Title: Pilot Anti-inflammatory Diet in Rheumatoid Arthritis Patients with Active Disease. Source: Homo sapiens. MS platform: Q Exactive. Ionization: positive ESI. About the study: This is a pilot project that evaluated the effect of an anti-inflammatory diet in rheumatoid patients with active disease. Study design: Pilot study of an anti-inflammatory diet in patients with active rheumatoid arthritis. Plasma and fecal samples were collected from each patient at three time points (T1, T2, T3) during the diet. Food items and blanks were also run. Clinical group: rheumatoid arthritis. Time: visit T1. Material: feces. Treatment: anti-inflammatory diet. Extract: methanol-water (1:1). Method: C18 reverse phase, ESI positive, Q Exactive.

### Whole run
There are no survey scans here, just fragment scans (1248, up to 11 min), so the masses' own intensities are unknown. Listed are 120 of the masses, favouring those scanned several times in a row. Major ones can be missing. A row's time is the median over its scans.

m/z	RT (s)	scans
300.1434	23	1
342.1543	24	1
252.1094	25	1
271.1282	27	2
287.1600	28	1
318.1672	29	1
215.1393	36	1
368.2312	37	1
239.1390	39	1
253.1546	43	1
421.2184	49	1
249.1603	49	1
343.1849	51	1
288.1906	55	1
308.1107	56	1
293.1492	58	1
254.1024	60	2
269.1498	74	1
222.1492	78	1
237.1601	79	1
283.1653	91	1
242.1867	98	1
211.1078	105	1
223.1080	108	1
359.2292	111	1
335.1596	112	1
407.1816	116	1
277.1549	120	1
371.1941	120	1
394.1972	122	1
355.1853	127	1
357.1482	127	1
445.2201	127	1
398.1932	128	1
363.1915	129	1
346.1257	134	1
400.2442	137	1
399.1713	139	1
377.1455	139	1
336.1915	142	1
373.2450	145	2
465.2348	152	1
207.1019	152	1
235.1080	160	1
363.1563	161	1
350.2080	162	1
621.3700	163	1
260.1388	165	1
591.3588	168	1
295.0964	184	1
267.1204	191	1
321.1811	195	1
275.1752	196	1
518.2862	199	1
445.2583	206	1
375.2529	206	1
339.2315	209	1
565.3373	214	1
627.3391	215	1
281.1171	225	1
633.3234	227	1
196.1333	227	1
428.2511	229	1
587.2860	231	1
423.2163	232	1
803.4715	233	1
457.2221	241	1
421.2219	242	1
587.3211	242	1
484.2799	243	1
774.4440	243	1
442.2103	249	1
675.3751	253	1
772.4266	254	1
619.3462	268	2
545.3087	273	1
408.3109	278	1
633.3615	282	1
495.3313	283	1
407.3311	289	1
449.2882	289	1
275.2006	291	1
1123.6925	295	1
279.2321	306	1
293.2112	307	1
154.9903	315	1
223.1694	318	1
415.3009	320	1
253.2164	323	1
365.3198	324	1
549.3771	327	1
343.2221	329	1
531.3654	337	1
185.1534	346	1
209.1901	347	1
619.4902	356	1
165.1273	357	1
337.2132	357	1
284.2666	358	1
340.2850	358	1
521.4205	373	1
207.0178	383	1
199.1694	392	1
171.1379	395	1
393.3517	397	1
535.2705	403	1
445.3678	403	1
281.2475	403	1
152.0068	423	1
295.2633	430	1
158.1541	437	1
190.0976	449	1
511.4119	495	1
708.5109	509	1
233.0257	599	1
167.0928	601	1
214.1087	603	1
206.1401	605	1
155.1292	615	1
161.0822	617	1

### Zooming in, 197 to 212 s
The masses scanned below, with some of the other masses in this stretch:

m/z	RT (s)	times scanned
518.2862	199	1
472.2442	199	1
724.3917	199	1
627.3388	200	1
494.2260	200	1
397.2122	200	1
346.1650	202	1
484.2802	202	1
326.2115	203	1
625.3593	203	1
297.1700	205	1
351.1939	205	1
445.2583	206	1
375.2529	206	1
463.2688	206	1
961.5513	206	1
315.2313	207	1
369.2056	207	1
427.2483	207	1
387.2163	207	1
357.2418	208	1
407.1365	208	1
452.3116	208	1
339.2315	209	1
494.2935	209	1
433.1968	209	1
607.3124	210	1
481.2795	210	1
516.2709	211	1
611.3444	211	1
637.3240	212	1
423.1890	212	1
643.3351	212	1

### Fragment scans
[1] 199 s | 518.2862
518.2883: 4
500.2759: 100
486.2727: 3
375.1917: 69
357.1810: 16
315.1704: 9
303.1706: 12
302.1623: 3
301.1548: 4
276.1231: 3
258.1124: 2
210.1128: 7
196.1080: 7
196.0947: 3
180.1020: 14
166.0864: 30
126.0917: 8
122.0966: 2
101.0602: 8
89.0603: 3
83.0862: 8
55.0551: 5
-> Tentatively the lipid PC 15:0 (C23H46NO8P, [M+Na]+). This ion alone may not settle the call. (p = 0.70).
Annotated peaks: 55.0551 C4H7+ | 83.0862 C6H11+ | 101.0602 C5H9O2+ | 126.0917 C7H12NO+ | 166.0864 C9H12NO2+ | 180.1020 C10H14NO2+ | 210.1128 C11H16NO3+ | 303.1706 C13H29NaO4P+ | 315.1704 C14H29NaO4P+ | 357.1810 C16H31NaO5P+ | 375.1917 C16H33NaO6P+ | 500.2759 C23H44NNaO7P+ | 518.2883 precursor

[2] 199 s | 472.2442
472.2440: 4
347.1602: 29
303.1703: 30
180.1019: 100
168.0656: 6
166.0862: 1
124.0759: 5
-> Tentative composition C25H34N3O6+. A better scan would help confirm this. (p = 0.81).
Annotated peaks: 124.0759 C7H10NO+ | 168.0656 C8H10NO3+ | 180.1019 C10H14NO2+ | 303.1703 C17H23N2O3+ | 347.1602 C18H23N2O5+ | 472.2440 precursor

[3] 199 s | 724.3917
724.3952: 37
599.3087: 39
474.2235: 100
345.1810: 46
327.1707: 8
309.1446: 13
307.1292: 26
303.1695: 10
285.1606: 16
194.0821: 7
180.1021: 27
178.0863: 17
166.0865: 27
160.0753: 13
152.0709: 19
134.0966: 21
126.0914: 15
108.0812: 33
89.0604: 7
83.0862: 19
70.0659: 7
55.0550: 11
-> Tentative composition C38H54N5O9+. (p = 0.50).
Annotated peaks: 55.0550 C4H7+ | 70.0659 C4H8N+ | 83.0862 C6H11+ | 108.0812 C7H10N+ | 126.0914 C7H12NO+ | 134.0966 C9H12N+ | 152.0709 C8H10NO2+ | 166.0865 C9H12NO2+ | 178.0863 C10H12NO2+ | 180.1021 C10H14NO2+ | 194.0821 C10H12NO3+ | 285.1606 C17H21N2O2+ | 307.1292 C15H19N2O5+ | 327.1707 C19H23N2O3+ | 474.2235 C24H32N3O7+ | 599.3087 C31H43N4O8+ | 724.3952 precursor

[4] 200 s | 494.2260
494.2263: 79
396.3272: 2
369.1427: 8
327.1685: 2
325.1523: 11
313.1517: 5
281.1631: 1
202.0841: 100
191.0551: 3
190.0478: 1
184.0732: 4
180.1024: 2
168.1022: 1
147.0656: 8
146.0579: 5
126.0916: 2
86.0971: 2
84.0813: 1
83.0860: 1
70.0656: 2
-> Tentative composition C25H33N3NaO6+. This ion alone may not settle the call. (p = 0.57).
Annotated peaks: 146.0579 C7H9NNaO+ | 147.0656 C6H11O4+ | 202.0841 C10H13NNaO2+ | 325.1523 C17H22N2NaO3+ | 369.1427 C18H22N2NaO5+ | 494.2263 precursor

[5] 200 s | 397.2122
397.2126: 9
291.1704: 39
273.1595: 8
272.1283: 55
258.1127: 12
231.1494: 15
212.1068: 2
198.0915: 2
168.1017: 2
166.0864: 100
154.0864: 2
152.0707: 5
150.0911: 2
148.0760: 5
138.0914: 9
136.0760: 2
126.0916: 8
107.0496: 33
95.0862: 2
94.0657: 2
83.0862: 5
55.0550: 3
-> Tentative composition C23H29N2O4+. (p = 0.61).
Annotated peaks: 83.0862 C6H11+ | 107.0496 C7H7O+ | 126.0916 C7H12NO+ | 138.0914 C8H12NO+ | 148.0760 C9H10NO+ | 152.0707 C8H10NO2+ | 166.0864 C9H12NO2+ | 231.1494 C14H19N2O+ | 258.1127 C15H16NO3+ | 272.1283 C16H18NO3+ | 291.1704 C16H23N2O3+ | 397.2126 precursor

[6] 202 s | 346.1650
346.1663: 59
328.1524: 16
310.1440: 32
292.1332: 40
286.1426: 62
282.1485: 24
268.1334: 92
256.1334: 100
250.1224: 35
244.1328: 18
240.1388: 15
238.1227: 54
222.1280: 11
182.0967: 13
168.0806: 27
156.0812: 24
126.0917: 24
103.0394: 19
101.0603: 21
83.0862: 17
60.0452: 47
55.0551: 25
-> Ion C19H24NO5+, likely [M+H]+ of C19H23NO5; structure open. (p = 0.71).
Annotated peaks: 55.0551 C4H7+ | 60.0452 C2H6NO+ | 83.0862 C6H11+ | 101.0603 C5H9O2+ | 103.0394 C4H7O3+ | 126.0917 C7H12NO+ | 156.0812 C11H10N+ | 168.0806 C12H10N+ | 182.0967 C13H12N+ | 222.1280 C16H16N+ | 238.1227 C16H16NO+ | 240.1388 C16H18NO+ | 256.1334 C16H18NO2+ | 268.1334 C17H18NO2+ | 292.1332 C19H18NO2+ | 310.1440 C19H20NO3+ | 346.1663 precursor

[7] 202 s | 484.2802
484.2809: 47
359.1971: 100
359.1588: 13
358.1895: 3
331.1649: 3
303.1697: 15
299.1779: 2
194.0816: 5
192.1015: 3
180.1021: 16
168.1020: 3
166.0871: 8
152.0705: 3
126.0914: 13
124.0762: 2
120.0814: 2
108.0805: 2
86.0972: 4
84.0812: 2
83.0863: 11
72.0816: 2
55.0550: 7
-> Fragments with one fitting formula: 166.0871 C9H12NO2+, 126.0914 C7H12NO+, 83.0863 C6H11+. No confident formula. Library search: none.

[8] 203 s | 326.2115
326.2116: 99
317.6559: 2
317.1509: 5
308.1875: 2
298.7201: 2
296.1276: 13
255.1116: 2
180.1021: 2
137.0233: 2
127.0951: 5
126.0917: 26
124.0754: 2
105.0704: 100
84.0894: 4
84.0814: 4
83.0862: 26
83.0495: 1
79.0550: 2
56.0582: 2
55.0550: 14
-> Ion C21H28NO2+, likely [M+H]+ of C21H27NO2; structure open. (p = 0.79).
Annotated peaks: 55.0550 C4H7+ | 83.0862 C6H11+ | 105.0704 C8H9+ | 126.0917 C7H12NO+ | 326.2116 precursor

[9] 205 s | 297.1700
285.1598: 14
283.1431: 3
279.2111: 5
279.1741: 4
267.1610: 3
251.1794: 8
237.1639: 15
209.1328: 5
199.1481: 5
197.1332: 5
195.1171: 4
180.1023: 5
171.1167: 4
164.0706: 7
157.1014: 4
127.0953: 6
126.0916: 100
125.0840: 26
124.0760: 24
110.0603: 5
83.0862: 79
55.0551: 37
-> Fragments with one fitting formula: 126.0916 C7H12NO+, 124.0760 C7H10NO+, 83.0862 C6H11+. No confident formula. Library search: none.

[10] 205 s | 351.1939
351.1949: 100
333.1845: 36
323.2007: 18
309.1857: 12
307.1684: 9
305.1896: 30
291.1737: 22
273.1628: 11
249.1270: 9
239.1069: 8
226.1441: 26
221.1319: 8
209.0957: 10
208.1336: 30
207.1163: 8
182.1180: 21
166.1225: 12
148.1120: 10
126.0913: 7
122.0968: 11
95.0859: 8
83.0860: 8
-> Precursor loses H2O to 333.1845, CO to 323.2007, CH2O2 to 305.1896, C2H4O2 to 291.1737. Fragments with one fitting formula: 148.1120 C10H14N+, 122.0968 C8H12N+, 95.0859 C7H11+, 83.0860 C6H11+. No confident formula. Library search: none.

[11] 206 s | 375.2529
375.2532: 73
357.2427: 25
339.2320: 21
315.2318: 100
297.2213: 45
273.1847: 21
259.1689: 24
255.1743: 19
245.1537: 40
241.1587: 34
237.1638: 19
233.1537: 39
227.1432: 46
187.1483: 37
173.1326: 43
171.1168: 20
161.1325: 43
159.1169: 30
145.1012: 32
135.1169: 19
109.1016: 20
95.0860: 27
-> The ion is C23H35O4+. (p = 0.98).
Annotated peaks: 95.0860 C7H11+ | 109.1016 C8H13+ | 135.1169 C10H15+ | 145.1012 C11H13+ | 159.1169 C12H15+ | 161.1325 C12H17+ | 171.1168 C13H15+ | 173.1326 C13H17+ | 187.1483 C14H19+ | 227.1432 C16H19O+ | 233.1537 C15H21O2+ | 241.1587 C17H21O+ | 245.1537 C16H21O2+ | 255.1743 C18H23O+ | 297.2213 C21H29O+ | 339.2320 C23H31O2+ | 357.2427 C23H33O3+ | 375.2532 precursor

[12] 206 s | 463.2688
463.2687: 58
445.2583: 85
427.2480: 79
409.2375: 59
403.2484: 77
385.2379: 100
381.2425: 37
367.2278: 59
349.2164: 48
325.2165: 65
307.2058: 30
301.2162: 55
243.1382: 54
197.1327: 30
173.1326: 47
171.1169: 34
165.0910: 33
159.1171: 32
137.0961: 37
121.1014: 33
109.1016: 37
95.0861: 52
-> Tentative composition C26H39O7+. (p = 0.78).
Annotated peaks: 95.0861 C7H11+ | 109.1016 C8H13+ | 121.1014 C9H13+ | 137.0961 C9H13O+ | 159.1171 C12H15+ | 165.0910 C10H13O2+ | 171.1169 C13H15+ | 173.1326 C13H17+ | 197.1327 C15H17+ | 243.1382 C16H19O2+ | 301.2162 C20H29O2+ | 325.2165 C22H29O2+ | 349.2164 C24H29O2+ | 367.2278 C24H31O3+ | 381.2425 C25H33O3+ | 385.2379 C24H33O4+ | 403.2484 C24H35O5+ | 409.2375 C26H33O4+ | 427.2480 C26H35O5+ | 463.2687 precursor

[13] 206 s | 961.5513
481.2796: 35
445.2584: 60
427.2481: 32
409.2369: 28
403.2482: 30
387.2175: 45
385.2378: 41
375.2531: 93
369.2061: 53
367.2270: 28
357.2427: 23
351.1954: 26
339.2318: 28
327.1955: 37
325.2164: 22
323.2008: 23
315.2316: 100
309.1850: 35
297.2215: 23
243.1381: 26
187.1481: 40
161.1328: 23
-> Fragments with one fitting formula: 161.1328 C12H17+. No confident formula. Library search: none.

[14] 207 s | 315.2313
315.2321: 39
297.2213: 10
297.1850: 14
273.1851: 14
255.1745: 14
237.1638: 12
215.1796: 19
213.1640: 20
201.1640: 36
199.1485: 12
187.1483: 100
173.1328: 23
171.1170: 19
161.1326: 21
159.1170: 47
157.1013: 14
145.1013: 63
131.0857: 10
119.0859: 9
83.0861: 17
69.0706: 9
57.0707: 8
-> The ion is C21H31O2+. (p = 0.99).
Annotated peaks: 57.0707 C4H9+ | 69.0706 C5H9+ | 83.0861 C6H11+ | 119.0859 C9H11+ | 131.0857 C10H11+ | 145.1013 C11H13+ | 157.1013 C12H13+ | 159.1170 C12H15+ | 161.1326 C12H17+ | 171.1170 C13H15+ | 173.1328 C13H17+ | 187.1483 C14H19+ | 199.1485 C15H19+ | 201.1640 C15H21+ | 213.1640 C16H21+ | 215.1796 C16H23+ | 237.1638 C18H21+ | 255.1745 C18H23O+ | 273.1851 C18H25O2+ | 297.2213 C21H29O+ | 315.2321 precursor

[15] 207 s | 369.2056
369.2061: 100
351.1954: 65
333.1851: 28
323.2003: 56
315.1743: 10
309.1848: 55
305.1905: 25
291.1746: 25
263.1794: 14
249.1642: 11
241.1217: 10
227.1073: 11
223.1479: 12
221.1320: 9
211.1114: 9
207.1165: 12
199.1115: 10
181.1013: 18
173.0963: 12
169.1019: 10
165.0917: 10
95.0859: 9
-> The ion is C23H29O4+. (p = 1.00).
Annotated peaks: 95.0859 C7H11+ | 165.0917 C10H13O2+ | 169.1019 C13H13+ | 173.0963 C12H13O+ | 181.1013 C14H13+ | 199.1115 C14H15O+ | 227.1073 C15H15O2+ | 249.1642 C19H21+ | 263.1794 C20H23+ | 291.1746 C21H23O+ | 305.1905 C22H25O+ | 315.1743 C23H23O+ | 333.1851 C23H25O2+ | 351.1954 C23H27O3+ | 369.2061 precursor

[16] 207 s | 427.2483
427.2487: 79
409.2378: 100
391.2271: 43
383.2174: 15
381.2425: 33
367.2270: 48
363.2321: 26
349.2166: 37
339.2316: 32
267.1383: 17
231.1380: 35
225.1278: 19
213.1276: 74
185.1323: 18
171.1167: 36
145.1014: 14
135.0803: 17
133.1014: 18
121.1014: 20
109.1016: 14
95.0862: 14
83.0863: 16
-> The ion is C26H35O5+. (p = 1.00).
Annotated peaks: 83.0863 C6H11+ | 95.0862 C7H11+ | 109.1016 C8H13+ | 121.1014 C9H13+ | 133.1014 C10H13+ | 135.0803 C9H11O+ | 145.1014 C11H13+ | 171.1167 C13H15+ | 185.1323 C14H17+ | 213.1276 C15H17O+ | 225.1278 C16H17O+ | 231.1380 C15H19O2+ | 267.1383 C18H19O2+ | 349.2166 C24H29O2+ | 363.2321 C25H31O2+ | 367.2270 C24H31O3+ | 381.2425 C25H33O3+ | 391.2271 C26H31O3+ | 409.2378 C26H33O4+ | 427.2487 precursor

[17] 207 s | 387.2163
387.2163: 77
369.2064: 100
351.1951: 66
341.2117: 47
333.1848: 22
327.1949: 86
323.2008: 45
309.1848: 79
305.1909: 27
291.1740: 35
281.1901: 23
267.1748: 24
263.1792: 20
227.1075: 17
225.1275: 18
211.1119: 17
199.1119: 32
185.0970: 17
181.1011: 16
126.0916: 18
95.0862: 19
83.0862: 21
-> The ion is C23H31O5+. (p = 1.00).
Annotated peaks: 83.0862 C6H11+ | 95.0862 C7H11+ | 181.1011 C14H13+ | 185.0970 C13H13O+ | 199.1119 C14H15O+ | 211.1119 C15H15O+ | 225.1275 C16H17O+ | 227.1075 C15H15O2+ | 267.1748 C19H23O+ | 281.1901 C20H25O+ | 305.1909 C22H25O+ | 309.1848 C21H25O2+ | 323.2008 C22H27O2+ | 341.2117 C22H29O3+ | 369.2064 C23H29O4+ | 387.2163 precursor

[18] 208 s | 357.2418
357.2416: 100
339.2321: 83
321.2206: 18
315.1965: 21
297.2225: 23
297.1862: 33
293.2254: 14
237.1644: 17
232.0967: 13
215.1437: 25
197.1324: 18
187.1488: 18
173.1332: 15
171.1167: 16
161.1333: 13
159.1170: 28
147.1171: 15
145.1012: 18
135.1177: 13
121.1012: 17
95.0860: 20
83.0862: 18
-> The ion is C23H33O3+. (p = 0.93).
Annotated peaks: 83.0862 C6H11+ | 95.0860 C7H11+ | 121.1012 C9H13+ | 135.1177 C10H15+ | 145.1012 C11H13+ | 147.1171 C11H15+ | 159.1170 C12H15+ | 161.1333 C12H17+ | 171.1167 C13H15+ | 173.1332 C13H17+ | 187.1488 C14H19+ | 197.1324 C15H17+ | 215.1437 C15H19O+ | 237.1644 C18H21+ | 297.1862 C20H25O2+ | 297.2225 C21H29O+ | 315.1965 C20H27O3+ | 339.2321 C23H31O2+ | 357.2416 precursor

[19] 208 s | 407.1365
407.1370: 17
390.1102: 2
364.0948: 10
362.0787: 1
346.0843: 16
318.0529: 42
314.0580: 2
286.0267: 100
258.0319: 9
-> Amlodipine metabolite M9, C20H23ClN2O5, [M+H]+, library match (level 2). SMILES CCOC(=O)c1c(COCCN)nc(C)c(C(=O)OC)c1-c1ccccc1Cl.
Annotated peaks: 318.0529 C16H13ClNO4+ | 346.0843 C18H17ClNO4+ (*Cc1nc(C)c(C(=O)OC)c(-c2ccccc2Cl)c1C(=O)OCC) | 364.0948 C18H19ClNO5+ | 390.1102 C20H21ClNO5+ | 407.1370 precursor

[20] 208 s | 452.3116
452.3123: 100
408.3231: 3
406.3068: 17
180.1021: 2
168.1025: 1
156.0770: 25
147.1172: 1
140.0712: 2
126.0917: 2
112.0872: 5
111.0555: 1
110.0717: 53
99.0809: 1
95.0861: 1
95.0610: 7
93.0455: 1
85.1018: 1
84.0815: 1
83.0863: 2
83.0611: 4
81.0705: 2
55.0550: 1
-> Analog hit: FA 14:1 amide of histidine | [M+H]+ | delta +88.0524 | +C4H8O2. Formula C24H41N3O5, [M+H]+. The link is tentative.
Annotated peaks: 83.0611 C4H7N2+ | 93.0455 C5H5N2+ | 95.0610 C5H7N2+ | 95.0861 C7H11+ | 110.0717 C5H8N3+ | 156.0770 C6H10N3O2+ | 406.3068 C23H40N3O3+ | 452.3123 precursor

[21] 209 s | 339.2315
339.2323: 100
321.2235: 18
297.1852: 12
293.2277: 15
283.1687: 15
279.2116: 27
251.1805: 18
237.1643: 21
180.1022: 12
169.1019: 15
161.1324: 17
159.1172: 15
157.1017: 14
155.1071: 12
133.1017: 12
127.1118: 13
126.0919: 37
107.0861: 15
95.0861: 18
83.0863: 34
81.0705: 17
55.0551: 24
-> Precursor loses C3H6 to 297.1852, CH2O2 to 293.2277, C4H8 to 283.1687, C2H4O2 to 279.2116. Fragments with one fitting formula: 169.1019 C13H13+, 159.1172 C12H15+, 157.1017 C12H13+, 155.1071 C9H15O2+, 133.1017 C10H13+, 127.1118 C8H15O+, 126.0919 C7H12NO+, 107.0861 C8H11+, 95.0861 C7H11+, 83.0863 C6H11+, 81.0705 C6H9+. No confident formula. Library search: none.

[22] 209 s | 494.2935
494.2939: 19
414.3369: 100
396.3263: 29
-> Tentative composition C27H44NO5S+. (p = 0.82).
Annotated peaks: 396.3263 C27H42NO+ | 414.3369 C27H44NO2+ | 494.2939 precursor

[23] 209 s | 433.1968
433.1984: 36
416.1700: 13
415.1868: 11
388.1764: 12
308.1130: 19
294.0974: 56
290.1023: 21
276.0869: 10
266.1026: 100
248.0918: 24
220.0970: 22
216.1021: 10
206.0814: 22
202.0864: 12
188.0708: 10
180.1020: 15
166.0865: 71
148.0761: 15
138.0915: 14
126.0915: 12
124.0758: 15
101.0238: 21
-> The ion is C22H29N2O7+. (p = 0.98).
Annotated peaks: 101.0238 C4H5O3+ | 124.0758 C7H10NO+ | 126.0915 C7H12NO+ | 138.0915 C8H12NO+ | 148.0761 C9H10NO+ | 166.0865 C9H12NO2+ | 180.1020 C10H14NO2+ | 188.0708 C11H10NO2+ | 202.0864 C12H12NO2+ | 206.0814 C11H12NO3+ | 216.1021 C13H14NO2+ | 220.0970 C12H14NO3+ | 248.0918 C13H14NO4+ | 266.1026 C13H16NO5+ | 276.0869 C14H14NO5+ | 290.1023 C15H16NO5+ | 294.0974 C14H16NO6+ | 308.1130 C15H18NO6+ | 388.1764 C21H26NO6+ | 415.1868 C22H27N2O6+ | 433.1984 precursor

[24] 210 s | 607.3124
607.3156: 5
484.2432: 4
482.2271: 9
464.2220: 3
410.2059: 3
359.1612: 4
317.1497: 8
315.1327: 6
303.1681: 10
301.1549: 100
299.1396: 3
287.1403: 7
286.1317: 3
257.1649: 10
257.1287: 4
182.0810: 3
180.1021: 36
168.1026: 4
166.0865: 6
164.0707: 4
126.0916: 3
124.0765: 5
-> Ion C33H43N4O7+, likely [M+H]+ of C33H42N4O7; structure open. (p = 0.83).
Annotated peaks: 124.0765 C7H10NO+ | 166.0865 C9H12NO2+ | 180.1021 C10H14NO2+ | 257.1287 C15H17N2O2+ | 257.1649 C16H21N2O+ | 287.1403 C16H19N2O3+ | 301.1549 C17H21N2O3+ | 303.1681 C12H23N4O5+ | 317.1497 C17H21N2O4+ | 607.3156 precursor

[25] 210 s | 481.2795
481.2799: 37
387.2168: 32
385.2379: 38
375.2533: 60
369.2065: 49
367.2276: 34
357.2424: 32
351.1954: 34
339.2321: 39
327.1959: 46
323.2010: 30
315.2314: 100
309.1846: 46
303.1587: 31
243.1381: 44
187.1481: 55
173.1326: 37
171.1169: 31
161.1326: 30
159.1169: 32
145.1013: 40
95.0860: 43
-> Tentative composition C26H41O8+. (p = 0.76).
Annotated peaks: 95.0860 C7H11+ | 145.1013 C11H13+ | 159.1169 C12H15+ | 161.1326 C12H17+ | 171.1169 C13H15+ | 173.1326 C13H17+ | 187.1481 C14H19+ | 243.1381 C16H19O2+ | 339.2321 C23H31O2+ | 351.1954 C23H27O3+ | 357.2424 C23H33O3+ | 367.2276 C24H31O3+ | 369.2065 C23H29O4+ | 375.2533 C23H35O4+ | 385.2379 C24H33O4+ | 387.2168 C23H31O5+ | 481.2799 precursor

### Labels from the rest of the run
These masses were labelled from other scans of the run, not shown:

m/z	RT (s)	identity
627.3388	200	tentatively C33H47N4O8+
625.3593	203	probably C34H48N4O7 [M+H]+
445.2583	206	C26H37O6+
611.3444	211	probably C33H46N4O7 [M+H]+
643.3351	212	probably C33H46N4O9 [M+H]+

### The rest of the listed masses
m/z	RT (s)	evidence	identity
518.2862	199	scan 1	tentatively PC 15:0, C23H46NO8P [M+Na]+
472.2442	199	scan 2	tentatively C25H34N3O6+
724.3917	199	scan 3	tentatively C38H54N5O9+
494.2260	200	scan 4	tentatively C25H33N3NaO6+
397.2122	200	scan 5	tentatively C23H29N2O4+
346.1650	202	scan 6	probably C19H23NO5 [M+H]+
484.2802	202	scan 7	not assigned
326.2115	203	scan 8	probably C21H27NO2 [M+H]+
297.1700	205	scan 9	not assigned
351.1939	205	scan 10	not assigned
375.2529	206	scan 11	C23H35O4+
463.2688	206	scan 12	tentatively C26H39O7+
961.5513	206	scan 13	not assigned
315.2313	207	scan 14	C21H31O2+
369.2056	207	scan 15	C23H29O4+
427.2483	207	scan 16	C26H35O5+
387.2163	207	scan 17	C23H31O5+
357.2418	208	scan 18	C23H33O3+
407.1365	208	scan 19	putatively Amlodipine metabolite M9, C20H23ClN2O5 [M+H]+
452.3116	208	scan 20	probably C24H41N3O5 [M+H]+
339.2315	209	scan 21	not assigned
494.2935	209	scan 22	tentatively C27H44NO5S+
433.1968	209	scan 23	C22H29N2O7+
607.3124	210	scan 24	probably C33H42N4O7 [M+H]+
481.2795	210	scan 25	tentatively C26H41O8+
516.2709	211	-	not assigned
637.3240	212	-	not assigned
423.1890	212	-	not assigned